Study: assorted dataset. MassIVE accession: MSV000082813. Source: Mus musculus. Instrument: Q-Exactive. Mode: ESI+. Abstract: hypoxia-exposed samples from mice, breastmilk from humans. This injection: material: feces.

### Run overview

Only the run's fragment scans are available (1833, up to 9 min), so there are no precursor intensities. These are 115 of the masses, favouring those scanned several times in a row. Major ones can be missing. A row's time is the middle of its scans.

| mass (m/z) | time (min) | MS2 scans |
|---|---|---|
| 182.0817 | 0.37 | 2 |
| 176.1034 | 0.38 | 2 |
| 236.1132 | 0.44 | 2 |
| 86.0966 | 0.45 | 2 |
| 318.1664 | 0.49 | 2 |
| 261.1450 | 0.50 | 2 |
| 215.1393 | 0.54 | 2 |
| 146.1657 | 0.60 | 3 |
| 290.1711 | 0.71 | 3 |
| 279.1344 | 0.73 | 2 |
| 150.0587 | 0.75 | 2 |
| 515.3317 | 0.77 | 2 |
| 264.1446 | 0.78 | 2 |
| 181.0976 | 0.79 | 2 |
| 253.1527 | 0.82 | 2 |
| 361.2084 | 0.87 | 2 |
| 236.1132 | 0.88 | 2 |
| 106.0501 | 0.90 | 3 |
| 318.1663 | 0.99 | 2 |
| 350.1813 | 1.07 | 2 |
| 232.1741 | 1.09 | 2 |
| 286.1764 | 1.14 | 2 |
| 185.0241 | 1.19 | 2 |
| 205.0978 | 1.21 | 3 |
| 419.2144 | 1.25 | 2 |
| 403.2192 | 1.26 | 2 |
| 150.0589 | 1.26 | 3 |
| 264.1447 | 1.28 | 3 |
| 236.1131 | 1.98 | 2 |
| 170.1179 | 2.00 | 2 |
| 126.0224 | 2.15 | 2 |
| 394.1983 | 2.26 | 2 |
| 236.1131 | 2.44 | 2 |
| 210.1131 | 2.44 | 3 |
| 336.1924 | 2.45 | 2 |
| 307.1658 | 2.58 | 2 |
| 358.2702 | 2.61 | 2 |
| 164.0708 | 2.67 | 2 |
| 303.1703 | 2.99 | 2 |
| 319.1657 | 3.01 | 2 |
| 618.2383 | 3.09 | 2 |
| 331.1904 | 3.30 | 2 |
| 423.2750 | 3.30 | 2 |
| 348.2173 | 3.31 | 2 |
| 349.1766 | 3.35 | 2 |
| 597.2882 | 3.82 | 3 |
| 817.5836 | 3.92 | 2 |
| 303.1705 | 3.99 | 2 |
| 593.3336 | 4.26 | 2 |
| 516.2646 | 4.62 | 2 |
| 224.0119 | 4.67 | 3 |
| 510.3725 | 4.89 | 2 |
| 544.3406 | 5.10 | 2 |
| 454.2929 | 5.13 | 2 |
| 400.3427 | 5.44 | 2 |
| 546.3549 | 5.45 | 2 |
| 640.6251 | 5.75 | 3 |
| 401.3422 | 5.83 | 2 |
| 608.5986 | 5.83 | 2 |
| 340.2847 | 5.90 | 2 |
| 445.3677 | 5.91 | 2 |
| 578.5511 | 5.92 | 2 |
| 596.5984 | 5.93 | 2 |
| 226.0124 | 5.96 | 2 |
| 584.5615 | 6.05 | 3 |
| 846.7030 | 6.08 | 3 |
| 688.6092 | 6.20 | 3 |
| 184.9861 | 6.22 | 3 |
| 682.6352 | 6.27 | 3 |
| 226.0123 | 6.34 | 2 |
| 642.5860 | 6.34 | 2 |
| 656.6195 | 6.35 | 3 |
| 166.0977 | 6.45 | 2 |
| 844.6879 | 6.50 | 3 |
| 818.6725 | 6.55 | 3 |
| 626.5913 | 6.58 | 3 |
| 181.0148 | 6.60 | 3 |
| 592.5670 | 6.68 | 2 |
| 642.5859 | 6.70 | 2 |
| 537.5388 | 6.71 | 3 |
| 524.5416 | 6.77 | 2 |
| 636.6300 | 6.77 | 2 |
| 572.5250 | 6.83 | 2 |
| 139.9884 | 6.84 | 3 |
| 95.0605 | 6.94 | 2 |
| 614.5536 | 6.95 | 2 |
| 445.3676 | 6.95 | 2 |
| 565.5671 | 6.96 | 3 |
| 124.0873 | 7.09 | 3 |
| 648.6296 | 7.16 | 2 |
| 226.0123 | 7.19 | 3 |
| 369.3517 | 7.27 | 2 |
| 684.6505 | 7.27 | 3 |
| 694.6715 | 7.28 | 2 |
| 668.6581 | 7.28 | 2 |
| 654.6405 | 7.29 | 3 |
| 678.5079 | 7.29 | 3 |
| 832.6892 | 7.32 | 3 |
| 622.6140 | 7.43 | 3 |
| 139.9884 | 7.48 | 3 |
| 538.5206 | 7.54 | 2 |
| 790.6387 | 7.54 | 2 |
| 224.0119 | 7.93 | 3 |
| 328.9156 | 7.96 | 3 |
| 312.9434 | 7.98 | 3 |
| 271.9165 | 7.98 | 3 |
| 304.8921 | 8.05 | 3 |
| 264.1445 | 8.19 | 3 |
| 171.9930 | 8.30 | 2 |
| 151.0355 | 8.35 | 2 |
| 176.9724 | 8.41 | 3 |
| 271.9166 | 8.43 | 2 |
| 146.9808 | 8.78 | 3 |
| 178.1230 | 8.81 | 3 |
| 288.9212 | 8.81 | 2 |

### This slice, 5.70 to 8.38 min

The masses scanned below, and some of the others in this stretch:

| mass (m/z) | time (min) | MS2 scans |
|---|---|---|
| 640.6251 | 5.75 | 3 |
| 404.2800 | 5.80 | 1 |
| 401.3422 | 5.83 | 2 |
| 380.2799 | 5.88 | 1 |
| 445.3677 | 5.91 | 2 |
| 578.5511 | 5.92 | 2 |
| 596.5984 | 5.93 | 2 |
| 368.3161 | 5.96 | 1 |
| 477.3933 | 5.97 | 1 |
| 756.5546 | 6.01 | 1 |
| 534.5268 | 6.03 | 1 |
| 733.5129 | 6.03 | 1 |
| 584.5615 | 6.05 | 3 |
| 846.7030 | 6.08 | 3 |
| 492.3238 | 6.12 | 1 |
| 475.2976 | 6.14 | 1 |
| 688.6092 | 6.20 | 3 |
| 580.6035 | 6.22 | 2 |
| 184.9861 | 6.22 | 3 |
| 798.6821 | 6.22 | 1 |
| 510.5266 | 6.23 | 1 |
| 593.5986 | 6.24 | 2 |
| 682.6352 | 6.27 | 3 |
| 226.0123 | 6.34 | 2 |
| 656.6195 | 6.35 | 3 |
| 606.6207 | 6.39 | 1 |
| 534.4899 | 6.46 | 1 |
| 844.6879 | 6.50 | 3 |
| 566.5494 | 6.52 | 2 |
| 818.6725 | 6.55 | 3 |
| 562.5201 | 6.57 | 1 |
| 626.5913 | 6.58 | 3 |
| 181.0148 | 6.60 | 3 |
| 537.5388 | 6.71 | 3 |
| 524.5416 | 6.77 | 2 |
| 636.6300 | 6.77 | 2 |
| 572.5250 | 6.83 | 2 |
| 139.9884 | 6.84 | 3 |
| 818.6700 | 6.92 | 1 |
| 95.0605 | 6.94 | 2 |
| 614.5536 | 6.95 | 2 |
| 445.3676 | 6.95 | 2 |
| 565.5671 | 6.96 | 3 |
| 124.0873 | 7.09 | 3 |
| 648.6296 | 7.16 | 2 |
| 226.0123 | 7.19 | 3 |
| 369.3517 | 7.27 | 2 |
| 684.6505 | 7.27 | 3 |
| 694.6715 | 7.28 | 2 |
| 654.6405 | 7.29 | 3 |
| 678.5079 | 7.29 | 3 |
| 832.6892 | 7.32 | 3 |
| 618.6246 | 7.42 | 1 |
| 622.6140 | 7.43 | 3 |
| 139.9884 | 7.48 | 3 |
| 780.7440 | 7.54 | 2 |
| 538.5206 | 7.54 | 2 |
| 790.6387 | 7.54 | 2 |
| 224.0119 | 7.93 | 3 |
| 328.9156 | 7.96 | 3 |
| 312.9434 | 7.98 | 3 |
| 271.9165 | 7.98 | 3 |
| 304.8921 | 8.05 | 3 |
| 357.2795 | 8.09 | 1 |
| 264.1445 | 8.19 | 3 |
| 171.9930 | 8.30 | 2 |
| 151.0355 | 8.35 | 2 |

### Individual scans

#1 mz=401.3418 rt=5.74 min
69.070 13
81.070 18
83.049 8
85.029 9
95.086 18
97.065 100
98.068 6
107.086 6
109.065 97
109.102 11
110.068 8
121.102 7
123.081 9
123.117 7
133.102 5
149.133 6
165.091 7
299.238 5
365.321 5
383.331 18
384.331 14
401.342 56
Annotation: Ion C27H45O2+, likely [M+H]+ of C27H44O2; structure open.
Structure candidates for C27H44O2 [M+H]+, most likely first: CC(C)CC(O)CC(C)C1CCC2C3CCC4=CC(=O)CCC4(C)C3CCC12C (32%) | 3-oxocholest-4-en-26-ol, CC(CO)CCCC(C)C1CCC2C3CCC4=CC(=O)CCC4(C)C3CCC12C (8%) | 25-Hydroxycholest-4-en-3-one, CC(CCCC(C)(C)O)C1CCC2C3CCC4=CC(=O)CCC4(C)C3CCC12C (6%) | CC(C)CCC(O)C(C)C1CCC2C3CCC4=CC(=O)CCC4(C)C3CCC12C (5%) | CC(C)C(O)CCC(C)C1CCC2C3CCC4=CC(=O)CCC4(C)C3CCC12C (in silico) (3%) | other (46%)
Assigned peaks: m/z 69.070 C5H9+ | m/z 81.070 C6H9+ | m/z 83.049 C5H7O+ | m/z 85.029 C4H5O2+ | m/z 95.086 C7H11+ | m/z 97.065 C6H9O+ | m/z 107.086 C8H11+ | m/z 109.065 C7H9O+ | m/z 109.102 C8H13+ | m/z 121.102 C9H13+ | m/z 123.081 C8H11O+ | m/z 123.117 C9H15+ | m/z 133.102 C10H13+ | m/z 149.133 C11H17+ | m/z 165.091 C10H13O2+ | m/z 299.238 C21H31O+ | m/z 365.321 C27H41+ (loss of 2 H2O) | m/z 383.331 C27H43O+ (loss of H2O) | m/z 401.342 C27H45O2+ precursor

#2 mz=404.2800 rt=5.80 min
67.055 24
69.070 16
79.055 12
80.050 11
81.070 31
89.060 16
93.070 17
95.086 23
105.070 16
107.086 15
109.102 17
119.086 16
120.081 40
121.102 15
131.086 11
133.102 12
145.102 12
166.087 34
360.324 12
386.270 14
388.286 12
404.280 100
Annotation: Ion formula C24H38NO4+; adduct and structure open.
Assigned peaks: m/z 67.055 C5H7+ | m/z 69.070 C5H9+ | m/z 79.055 C6H7+ | m/z 80.050 C5H6N+ | m/z 81.070 C6H9+ | m/z 93.070 C7H9+ | m/z 95.086 C7H11+ | m/z 105.070 C8H9+ | m/z 107.086 C8H11+ | m/z 109.102 C8H13+ | m/z 119.086 C9H11+ | m/z 120.081 C8H10N+ | m/z 121.102 C9H13+ | m/z 131.086 C10H11+ | m/z 133.102 C10H13+ | m/z 145.102 C11H13+ | m/z 166.087 C9H12NO2+ | m/z 386.270 C24H36NO3+ (loss of H2O) | m/z 404.280 C24H38NO4+ precursor

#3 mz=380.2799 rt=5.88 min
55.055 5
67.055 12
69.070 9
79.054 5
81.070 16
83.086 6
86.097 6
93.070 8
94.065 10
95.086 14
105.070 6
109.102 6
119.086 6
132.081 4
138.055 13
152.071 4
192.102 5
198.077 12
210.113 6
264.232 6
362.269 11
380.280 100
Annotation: Ion formula C22H38NO4+; adduct and structure open.
Assigned peaks: m/z 55.055 C4H7+ | m/z 67.055 C5H7+ | m/z 69.070 C5H9+ | m/z 79.054 C6H7+ | m/z 81.070 C6H9+ | m/z 83.086 C6H11+ | m/z 86.097 C5H12N+ | m/z 93.070 C7H9+ | m/z 94.065 C6H8N+ | m/z 95.086 C7H11+ | m/z 105.070 C8H9+ | m/z 109.102 C8H13+ | m/z 119.086 C9H11+ | m/z 132.081 C9H10N+ | m/z 138.055 C7H8NO2+ | m/z 152.071 C8H10NO2+ | m/z 192.102 C11H14NO2+ | m/z 198.077 C9H12NO4+ | m/z 210.113 C11H16NO3+ | m/z 264.232 C17H30NO+ | m/z 362.269 C22H36NO3+ (loss of H2O) | m/z 380.280 C22H38NO4+ precursor

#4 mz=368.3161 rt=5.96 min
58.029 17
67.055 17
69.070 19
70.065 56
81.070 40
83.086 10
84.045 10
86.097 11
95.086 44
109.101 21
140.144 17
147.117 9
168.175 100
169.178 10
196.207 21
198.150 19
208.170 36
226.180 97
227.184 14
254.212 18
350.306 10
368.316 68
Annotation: Tentative composition C22H42NO3+.
Assigned peaks: m/z 58.029 C2H4NO+ | m/z 67.055 C5H7+ | m/z 69.070 C5H9+ | m/z 70.065 C4H8N+ | m/z 81.070 C6H9+ | m/z 83.086 C6H11+ | m/z 84.045 C4H6NO+ | m/z 86.097 C5H12N+ | m/z 95.086 C7H11+ | m/z 109.101 C8H13+ | m/z 140.144 C9H18N+ | m/z 147.117 C11H15+ | m/z 168.175 C11H22N+ | m/z 196.207 C13H26N+ | m/z 198.150 C11H20NO2+ | m/z 208.170 C13H22NO+ | m/z 226.180 C13H24NO2+ | m/z 254.212 C15H28NO2+ | m/z 350.306 C22H40NO2+ (loss of H2O) | m/z 368.316 C22H42NO3+ precursor

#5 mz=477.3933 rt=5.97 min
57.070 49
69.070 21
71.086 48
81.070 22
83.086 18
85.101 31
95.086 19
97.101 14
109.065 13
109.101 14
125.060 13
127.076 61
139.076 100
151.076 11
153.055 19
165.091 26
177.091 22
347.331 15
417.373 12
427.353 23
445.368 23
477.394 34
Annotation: Ion formula C30H53O4+; adduct and structure open.
Assigned peaks: m/z 57.070 C4H9+ | m/z 69.070 C5H9+ | m/z 71.086 C5H11+ | m/z 81.070 C6H9+ | m/z 83.086 C6H11+ | m/z 85.101 C6H13+ | m/z 95.086 C7H11+ | m/z 97.101 C7H13+ | m/z 109.065 C7H9O+ | m/z 109.101 C8H13+ | m/z 125.060 C7H9O2+ | m/z 127.076 C7H11O2+ | m/z 139.076 C8H11O2+ | m/z 151.076 C9H11O2+ | m/z 153.055 C8H9O3+ | m/z 165.091 C10H13O2+ | m/z 177.091 C11H13O2+ | m/z 347.331 C24H43O+ | m/z 417.373 C28H49O2+ (loss of C2H4O2) | m/z 445.368 C29H49O3+ (loss of CH4O) | m/z 477.394 C30H53O4+ precursor

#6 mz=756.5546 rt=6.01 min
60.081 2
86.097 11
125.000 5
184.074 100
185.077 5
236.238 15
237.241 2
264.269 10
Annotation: [M+H]+ of PC 34:3, C42H78NO8P (rule-based lipid annotation). Only the total of carbons and double bonds is known.
Assigned peaks: m/z 86.097 C5H12N+ | m/z 125.000 C2H6O4P+ | m/z 184.074 C5H15NO4P+ | m/z 236.238 C16H30N+ | m/z 264.269 C18H34N+

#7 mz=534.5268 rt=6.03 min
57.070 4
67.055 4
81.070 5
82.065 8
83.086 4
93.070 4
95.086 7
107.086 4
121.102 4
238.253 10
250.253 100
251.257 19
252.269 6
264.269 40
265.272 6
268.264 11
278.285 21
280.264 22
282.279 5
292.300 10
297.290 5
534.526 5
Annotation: Cer 35:1;O2, C35H69NO3, [M+H-H2O]+; ceramide by its class-specific fragments. Only the total of carbons and double bonds is known.
Assigned peaks: m/z 57.070 C4H9+ | m/z 67.055 C5H7+ | m/z 81.070 C6H9+ | m/z 82.065 C5H8N+ | m/z 83.086 C6H11+ | m/z 93.070 C7H9+ | m/z 95.086 C7H11+ | m/z 121.102 C9H13+ | m/z 238.253 C16H32N+ | m/z 250.253 C17H32N+ | m/z 252.269 C17H34N+ | m/z 264.269 C18H34N+ | m/z 268.264 C17H34NO+ | m/z 278.285 C19H36N+ | m/z 280.264 C18H34NO+ | m/z 282.279 C18H36NO+ | m/z 292.300 C20H38N+ | m/z 534.526 C35H68NO2+ precursor

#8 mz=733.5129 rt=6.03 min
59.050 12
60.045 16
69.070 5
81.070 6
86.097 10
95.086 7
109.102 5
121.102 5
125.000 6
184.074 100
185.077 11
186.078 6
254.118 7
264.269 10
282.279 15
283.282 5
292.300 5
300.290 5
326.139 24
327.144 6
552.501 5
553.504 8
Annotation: Low-mass fragments fit 95.086 C7H11+, 86.097 C5H12N+, 81.070 C6H9+, 60.045 C2H6NO+, 59.050 C3H7O+.

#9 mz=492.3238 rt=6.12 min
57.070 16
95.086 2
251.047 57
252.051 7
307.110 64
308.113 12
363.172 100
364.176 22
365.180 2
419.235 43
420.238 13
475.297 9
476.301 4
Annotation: [M+NH4]+ of C28H43O4P; best candidate, uncertain: bis(2,4-ditert-butylphenyl) hydrogen phosphate, CC(C)(C)c1ccc(OP(=O)(O)Oc2ccc(C(C)(C)C)cc2C(C)(C)C)c(C(C)(C)C)c1. Likely class: Organic phosphoric acids and derivatives.
Structure candidates for C28H43O4P [M+NH4]+, most likely first: bis(2,4-ditert-butylphenyl) hydrogen phosphate, CC(C)(C)c1ccc(OP(=O)(O)Oc2ccc(C(C)(C)C)cc2C(C)(C)C)c(C(C)(C)C)c1 (64%) | bis(2,6-ditert-butylphenyl) hydrogen phosphate, CC(C)(C)c1cccc(C(C)(C)C)c1OP(=O)(O)Oc1c(C(C)(C)C)cccc1C(C)(C)C (4%) | bis(3,5-ditert-butylphenyl) hydrogen phosphate, CC(C)(C)c1cc(OP(=O)(O)Oc2cc(C(C)(C)C)cc(C(C)(C)C)c2)cc(C(C)(C)C)c1 (3%) | other (29%)
Assigned peaks: m/z 57.070 C4H9+ | m/z 251.047 C12H12O4P+ | m/z 307.110 C16H20O4P+ | m/z 363.172 C20H28O4P+ | m/z 419.235 C24H36O4P+ (loss of C4H11N) | m/z 475.297 C28H44O4P+ (loss of NH3)

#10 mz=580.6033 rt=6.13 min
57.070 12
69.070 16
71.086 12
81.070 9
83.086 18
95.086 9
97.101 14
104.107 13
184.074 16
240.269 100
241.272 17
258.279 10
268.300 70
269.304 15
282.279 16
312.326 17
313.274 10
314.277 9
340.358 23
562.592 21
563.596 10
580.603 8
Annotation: Ion C38H78NO2+, likely [M+H]+ of C38H77NO2; structure open.
Structure candidates for C38H77NO2 [M+H]+, most likely first: N-[(2S,3R)-3-hydroxyoctadecan-2-yl]icosanamide, CCCCCCCCCCCCCCCCCCCC(=O)NC(C)C(O)CCCCCCCCCCCCCCC (7%) | CCCCCCCCCCCCCCCCCCCCCC(=O)NC(C)C(O)CCCCCCCCCCCCC (in silico) (5%) | CCCCCCCCCCCCCCCCCCCCCC(=O)NC(O)CCCCCCCCCCCCCCC (in silico) (4%) | other (84%)
Assigned peaks: m/z 57.070 C4H9+ | m/z 69.070 C5H9+ | m/z 71.086 C5H11+ | m/z 81.070 C6H9+ | m/z 83.086 C6H11+ | m/z 95.086 C7H11+ | m/z 97.101 C7H13+ | m/z 104.107 C5H14NO+ | m/z 240.269 C16H34N+ | m/z 258.279 C16H36NO+ | m/z 268.300 C18H38N+ | m/z 282.279 C18H36NO+ | m/z 312.326 C20H42NO+ | m/z 340.358 C22H46NO+ | m/z 562.592 C38H76NO+ (loss of H2O) | m/z 580.603 C38H78NO2+ precursor

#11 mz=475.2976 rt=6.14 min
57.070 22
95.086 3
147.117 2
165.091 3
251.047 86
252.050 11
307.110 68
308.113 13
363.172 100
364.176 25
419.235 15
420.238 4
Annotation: Elutes with scan 9, and together they fit one molecule, C28H43O4P, as [M+NH4]+ there and [M+H]+ here. So this ion is probably C28H44O4P+.
Assigned peaks: m/z 57.070 C4H9+ | m/z 251.047 C12H12O4P+ | m/z 307.110 C16H20O4P+ | m/z 363.172 C20H28O4P+ | m/z 419.235 C24H36O4P+ (loss of C4H8)

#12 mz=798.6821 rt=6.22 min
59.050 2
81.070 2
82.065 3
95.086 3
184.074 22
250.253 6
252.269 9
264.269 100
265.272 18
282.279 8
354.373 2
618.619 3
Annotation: Lipid: HexCer 18:1;O2/23:0 (C47H91NO8, [M+H]+).
Assigned peaks: m/z 250.253 C17H32N+ | m/z 252.269 C17H34N+ | m/z 264.269 C18H34N+ | m/z 282.279 C18H36NO+

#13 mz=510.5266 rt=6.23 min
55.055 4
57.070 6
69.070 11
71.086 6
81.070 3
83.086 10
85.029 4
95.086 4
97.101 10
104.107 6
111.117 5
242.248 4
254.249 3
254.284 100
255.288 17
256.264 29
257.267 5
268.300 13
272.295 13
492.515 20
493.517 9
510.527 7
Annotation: Formula C33H67NO2 ([M+H]+), rings plus double bonds: 1. No structure assigned.
Assigned peaks: m/z 55.055 C4H7+ | m/z 57.070 C4H9+ | m/z 69.070 C5H9+ | m/z 71.086 C5H11+ | m/z 83.086 C6H11+ | m/z 85.029 C4H5O2+ | m/z 97.101 C7H13+ | m/z 104.107 C5H14NO+ | m/z 111.117 C8H15+ | m/z 242.248 C15H32NO+ | m/z 254.284 C17H36N+ | m/z 256.264 C16H34NO+ | m/z 268.300 C18H38N+ | m/z 272.295 C17H38NO+ | m/z 492.515 C33H66NO+ (loss of H2O) | m/z 510.527 C33H68NO2+ precursor

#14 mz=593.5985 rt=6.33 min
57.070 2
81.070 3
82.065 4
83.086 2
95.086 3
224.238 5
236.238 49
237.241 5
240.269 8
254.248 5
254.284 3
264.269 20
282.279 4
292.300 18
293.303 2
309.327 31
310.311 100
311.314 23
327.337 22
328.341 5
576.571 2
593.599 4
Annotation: Ion C38H77N2O2+, likely [M+H]+ of C38H76N2O2; structure open.
Structure candidates for C38H76N2O2 [M+H]+, most likely first: N-(2-aminoethyl)-N-octadecanoyloctadecanamide, CCCCCCCCCCCCCCCCCC(=O)N(CCN)C(=O)CCCCCCCCCCCCCCCCC (39%) | CCCCCCCCCCCCCCCCCC(=O)NCCNC(=O)CCCCCCCCCCCCCCCCC (18%) | other (43%)
Assigned peaks: m/z 224.238 C15H30N+ | m/z 236.238 C16H30N+ | m/z 240.269 C16H34N+ | m/z 254.248 C16H32NO+ | m/z 264.269 C18H34N+ | m/z 292.300 C20H38N+ | m/z 309.327 C20H41N2+ | m/z 310.311 C20H40NO+ | m/z 327.337 C20H43N2O+ | m/z 593.599 C38H77N2O2+ precursor

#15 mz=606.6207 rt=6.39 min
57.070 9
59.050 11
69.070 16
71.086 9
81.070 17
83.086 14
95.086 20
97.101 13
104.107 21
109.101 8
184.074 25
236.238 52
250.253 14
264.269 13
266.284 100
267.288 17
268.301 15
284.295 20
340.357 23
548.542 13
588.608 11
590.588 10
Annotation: Tentative composition C40H80NO2+.
Assigned peaks: m/z 57.070 C4H9+ | m/z 59.050 C3H7O+ | m/z 69.070 C5H9+ | m/z 71.086 C5H11+ | m/z 81.070 C6H9+ | m/z 83.086 C6H11+ | m/z 95.086 C7H11+ | m/z 97.101 C7H13+ | m/z 109.101 C8H13+ | m/z 236.238 C16H30N+ | m/z 250.253 C17H32N+ | m/z 264.269 C18H34N+ | m/z 266.284 C18H36N+ | m/z 268.301 C18H38N+ | m/z 284.295 C18H38NO+ | m/z 340.357 C22H46NO+ | m/z 548.542 C36H70NO2+ (loss of C4H10) | m/z 588.608 C40H78NO+ (loss of H2O) | m/z 590.588 C39H76NO2+ (loss of CH4)

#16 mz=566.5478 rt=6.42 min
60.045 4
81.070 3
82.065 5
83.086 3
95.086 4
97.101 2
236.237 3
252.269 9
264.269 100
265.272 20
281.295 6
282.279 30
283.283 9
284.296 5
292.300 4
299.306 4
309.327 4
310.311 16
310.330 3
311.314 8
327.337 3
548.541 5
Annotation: Ion C36H72NO3+, likely [M+H]+ of C36H71NO3; structure open. Likely class: Sphingolipids.
Assigned peaks: m/z 82.065 C5H8N+ | m/z 95.086 C7H11+ | m/z 252.269 C17H34N+ | m/z 264.269 C18H34N+ | m/z 282.279 C18H36NO+ | m/z 284.296 C18H38NO+ | m/z 310.311 C20H40NO+ | m/z 548.541 C36H70NO2+ (loss of H2O)

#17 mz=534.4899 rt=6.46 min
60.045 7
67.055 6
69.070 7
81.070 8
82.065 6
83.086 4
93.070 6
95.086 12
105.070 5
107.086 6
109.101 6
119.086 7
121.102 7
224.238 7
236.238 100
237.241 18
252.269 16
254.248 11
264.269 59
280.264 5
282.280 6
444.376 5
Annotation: [M+H]+ of Cer 34:3;O2, C34H63NO3 (rule-based lipid annotation).
Assigned peaks: m/z 60.045 C2H6NO+ | m/z 67.055 C5H7+ | m/z 69.070 C5H9+ | m/z 81.070 C6H9+ | m/z 82.065 C5H8N+ | m/z 83.086 C6H11+ | m/z 93.070 C7H9+ | m/z 95.086 C7H11+ | m/z 105.070 C8H9+ | m/z 107.086 C8H11+ | m/z 109.101 C8H13+ | m/z 119.086 C9H11+ | m/z 121.102 C9H13+ | m/z 224.238 C15H30N+ | m/z 236.238 C16H30N+ | m/z 252.269 C17H34N+ | m/z 254.248 C16H32NO+ | m/z 264.269 C18H34N+ | m/z 280.264 C18H34NO+ | m/z 282.280 C18H36NO+

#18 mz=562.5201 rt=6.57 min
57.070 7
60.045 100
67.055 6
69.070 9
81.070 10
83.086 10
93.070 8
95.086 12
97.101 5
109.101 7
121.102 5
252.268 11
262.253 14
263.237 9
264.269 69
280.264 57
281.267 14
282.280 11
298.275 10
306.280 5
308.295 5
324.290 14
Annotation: [M+H]+ of Cer 18:1;O2/18:2, C36H67NO3 (rule-based lipid annotation). Double-bond positions are not determined.
Assigned peaks: m/z 57.070 C4H9+ | m/z 60.045 C2H6NO+ | m/z 67.055 C5H7+ | m/z 69.070 C5H9+ | m/z 81.070 C6H9+ | m/z 83.086 C6H11+ | m/z 93.070 C7H9+ | m/z 95.086 C7H11+ | m/z 97.101 C7H13+ | m/z 109.101 C8H13+ | m/z 121.102 C9H13+ | m/z 252.268 C17H34N+ | m/z 262.253 C18H32N+ | m/z 263.237 C18H31O+ | m/z 264.269 C18H34N+ | m/z 280.264 C18H34NO+ | m/z 282.280 C18H36NO+ | m/z 298.275 C18H36NO2+ | m/z 306.280 C20H36NO+ | m/z 308.295 C20H38NO+ | m/z 324.290 C20H38NO2+

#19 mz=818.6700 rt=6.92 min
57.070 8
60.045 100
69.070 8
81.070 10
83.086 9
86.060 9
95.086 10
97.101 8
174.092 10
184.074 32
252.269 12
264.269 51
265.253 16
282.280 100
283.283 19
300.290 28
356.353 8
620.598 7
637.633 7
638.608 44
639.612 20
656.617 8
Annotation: Neutral losses: C6H12O6 to 638.608. Low-mass fragments fit 97.101 C7H13+, 95.086 C7H11+, 86.060 C4H8NO+, 83.086 C6H11+, 81.070 C6H9+, 69.070 C5H9+, 60.045 C2H6NO+, 57.070 C4H9+. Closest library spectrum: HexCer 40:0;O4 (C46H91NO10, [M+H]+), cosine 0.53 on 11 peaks; too weak to name it.

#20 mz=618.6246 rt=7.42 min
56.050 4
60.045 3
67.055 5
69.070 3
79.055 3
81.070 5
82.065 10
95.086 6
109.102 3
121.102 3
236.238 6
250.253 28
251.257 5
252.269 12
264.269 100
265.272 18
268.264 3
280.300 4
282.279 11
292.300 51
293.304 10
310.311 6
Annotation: Low-mass fragments fit 95.086 C7H11+, 82.065 C5H8N+, 81.070 C6H9+, 67.055 C5H7+.

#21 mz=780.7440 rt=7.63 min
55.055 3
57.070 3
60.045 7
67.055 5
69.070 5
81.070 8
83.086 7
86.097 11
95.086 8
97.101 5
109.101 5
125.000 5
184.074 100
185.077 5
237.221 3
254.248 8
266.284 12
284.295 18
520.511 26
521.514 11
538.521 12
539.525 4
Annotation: Low-mass fragments fit 109.101 C8H13+, 97.101 C7H13+, 95.086 C7H11+, 86.097 C5H12N+, 83.086 C6H11+, 81.070 C6H9+, 67.055 C5H7+, 60.045 C2H6NO+.

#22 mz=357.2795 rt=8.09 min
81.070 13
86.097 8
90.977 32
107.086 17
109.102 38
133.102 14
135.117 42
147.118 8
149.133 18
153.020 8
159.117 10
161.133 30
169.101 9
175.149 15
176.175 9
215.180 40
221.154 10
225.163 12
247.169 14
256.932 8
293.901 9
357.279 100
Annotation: Low-mass fragments fit 169.101 C13H13+, 161.133 C12H17+, 159.117 C12H15+, 149.133 C11H17+, 147.118 C11H15+, 135.117 C10H15+, 133.102 C10H13+, 109.102 C8H13+, 107.086 C8H11+, 86.097 C5H12N+, 81.070 C6H9+. Commonly read as 86.097 (leucine or isoleucine immonium), though other structures fit.

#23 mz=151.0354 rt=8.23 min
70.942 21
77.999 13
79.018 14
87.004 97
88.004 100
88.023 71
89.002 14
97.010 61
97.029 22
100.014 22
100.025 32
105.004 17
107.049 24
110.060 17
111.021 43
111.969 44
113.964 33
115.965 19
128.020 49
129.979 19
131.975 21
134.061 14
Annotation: Low-mass fragments fit 97.029 C5H5O2+.

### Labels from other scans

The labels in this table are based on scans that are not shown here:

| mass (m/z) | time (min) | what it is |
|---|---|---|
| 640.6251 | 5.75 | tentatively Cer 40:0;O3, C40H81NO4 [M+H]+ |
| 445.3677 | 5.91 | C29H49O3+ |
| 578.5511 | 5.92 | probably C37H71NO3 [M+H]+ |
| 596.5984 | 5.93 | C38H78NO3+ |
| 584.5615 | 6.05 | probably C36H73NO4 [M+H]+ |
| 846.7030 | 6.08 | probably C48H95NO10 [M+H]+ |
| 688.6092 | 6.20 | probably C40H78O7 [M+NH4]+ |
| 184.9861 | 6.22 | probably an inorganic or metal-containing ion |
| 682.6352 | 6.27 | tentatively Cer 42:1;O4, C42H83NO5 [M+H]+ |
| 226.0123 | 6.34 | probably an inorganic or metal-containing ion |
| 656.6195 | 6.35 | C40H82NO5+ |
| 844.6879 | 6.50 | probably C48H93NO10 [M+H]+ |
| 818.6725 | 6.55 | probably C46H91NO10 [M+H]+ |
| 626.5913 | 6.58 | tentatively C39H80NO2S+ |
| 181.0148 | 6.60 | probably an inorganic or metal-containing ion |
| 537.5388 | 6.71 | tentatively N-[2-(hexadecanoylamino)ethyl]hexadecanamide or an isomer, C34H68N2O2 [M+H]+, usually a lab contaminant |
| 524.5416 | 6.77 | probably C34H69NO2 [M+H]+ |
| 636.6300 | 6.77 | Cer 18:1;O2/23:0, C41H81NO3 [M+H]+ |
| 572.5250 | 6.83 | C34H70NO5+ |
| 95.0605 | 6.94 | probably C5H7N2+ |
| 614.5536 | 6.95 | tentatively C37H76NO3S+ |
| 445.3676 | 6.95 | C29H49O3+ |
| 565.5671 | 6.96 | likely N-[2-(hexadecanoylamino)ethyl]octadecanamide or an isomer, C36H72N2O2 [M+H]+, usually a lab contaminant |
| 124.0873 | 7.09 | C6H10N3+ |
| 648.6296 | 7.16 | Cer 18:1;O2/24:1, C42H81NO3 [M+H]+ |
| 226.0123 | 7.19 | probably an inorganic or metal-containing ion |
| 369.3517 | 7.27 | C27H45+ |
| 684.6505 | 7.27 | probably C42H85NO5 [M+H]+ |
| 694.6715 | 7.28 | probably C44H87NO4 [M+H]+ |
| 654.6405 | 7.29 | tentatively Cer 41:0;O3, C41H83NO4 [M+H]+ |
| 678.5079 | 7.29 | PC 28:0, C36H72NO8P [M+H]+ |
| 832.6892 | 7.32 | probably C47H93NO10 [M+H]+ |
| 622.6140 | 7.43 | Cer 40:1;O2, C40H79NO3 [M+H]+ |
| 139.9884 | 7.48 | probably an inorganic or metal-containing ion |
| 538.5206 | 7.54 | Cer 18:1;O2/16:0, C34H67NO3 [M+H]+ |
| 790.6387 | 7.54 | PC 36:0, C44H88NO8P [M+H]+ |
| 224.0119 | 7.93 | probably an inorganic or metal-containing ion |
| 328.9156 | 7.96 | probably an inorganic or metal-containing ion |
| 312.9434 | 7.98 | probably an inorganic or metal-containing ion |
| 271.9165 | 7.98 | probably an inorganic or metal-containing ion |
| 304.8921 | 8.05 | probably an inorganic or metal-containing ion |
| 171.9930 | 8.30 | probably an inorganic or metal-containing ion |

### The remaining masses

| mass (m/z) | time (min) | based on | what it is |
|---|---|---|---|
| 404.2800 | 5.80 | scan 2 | C24H38NO4+ |
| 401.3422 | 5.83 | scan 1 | probably C27H44O2 [M+H]+ |
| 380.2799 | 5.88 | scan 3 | C22H38NO4+ |
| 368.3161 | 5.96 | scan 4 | tentatively C22H42NO3+ |
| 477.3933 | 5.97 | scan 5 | C30H53O4+ |
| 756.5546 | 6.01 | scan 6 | PC 34:3, C42H78NO8P [M+H]+ |
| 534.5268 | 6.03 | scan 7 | Cer 35:1;O2, C35H69NO3 [M+H-H2O]+ |
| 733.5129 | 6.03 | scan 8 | not assigned |
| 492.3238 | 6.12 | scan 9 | tentatively bis(2,4-ditert-butylphenyl) hydrogen phosphate, C28H43O4P [M+NH4]+, usually a lab contaminant |
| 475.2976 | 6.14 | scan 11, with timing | probably [M+H]+ of the molecule that gives 492.3238 (C28H43O4P), usually a lab contaminant |
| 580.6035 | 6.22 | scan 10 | probably C38H77NO2 [M+H]+ |
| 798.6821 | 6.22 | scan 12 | HexCer 18:1;O2/23:0, C47H91NO8 [M+H]+ |
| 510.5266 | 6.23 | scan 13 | probably C33H67NO2 [M+H]+ |
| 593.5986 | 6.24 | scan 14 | probably C38H76N2O2 [M+H]+ |
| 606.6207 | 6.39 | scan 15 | tentatively C40H80NO2+ |
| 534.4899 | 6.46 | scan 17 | Cer 34:3;O2, C34H63NO3 [M+H]+ |
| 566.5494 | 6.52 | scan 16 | probably C36H71NO3 [M+H]+ |
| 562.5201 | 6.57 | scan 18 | Cer 18:1;O2/18:2, C36H67NO3 [M+H]+ |
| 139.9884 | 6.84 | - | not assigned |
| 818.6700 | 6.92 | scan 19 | not assigned |
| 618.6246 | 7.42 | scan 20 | not assigned |
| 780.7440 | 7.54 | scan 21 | not assigned |
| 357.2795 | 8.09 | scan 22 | not assigned |
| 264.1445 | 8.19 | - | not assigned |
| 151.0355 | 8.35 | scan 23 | not assigned |

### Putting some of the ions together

- At 6.12 min, 2 masses probably come from one molecule, tentatively bis(2,4-ditert-butylphenyl) hydrogen phosphate (C28H43O4P), usually a lab contaminant: 492.3238 [M+NH4]+ and 475.2976 [M+H]+.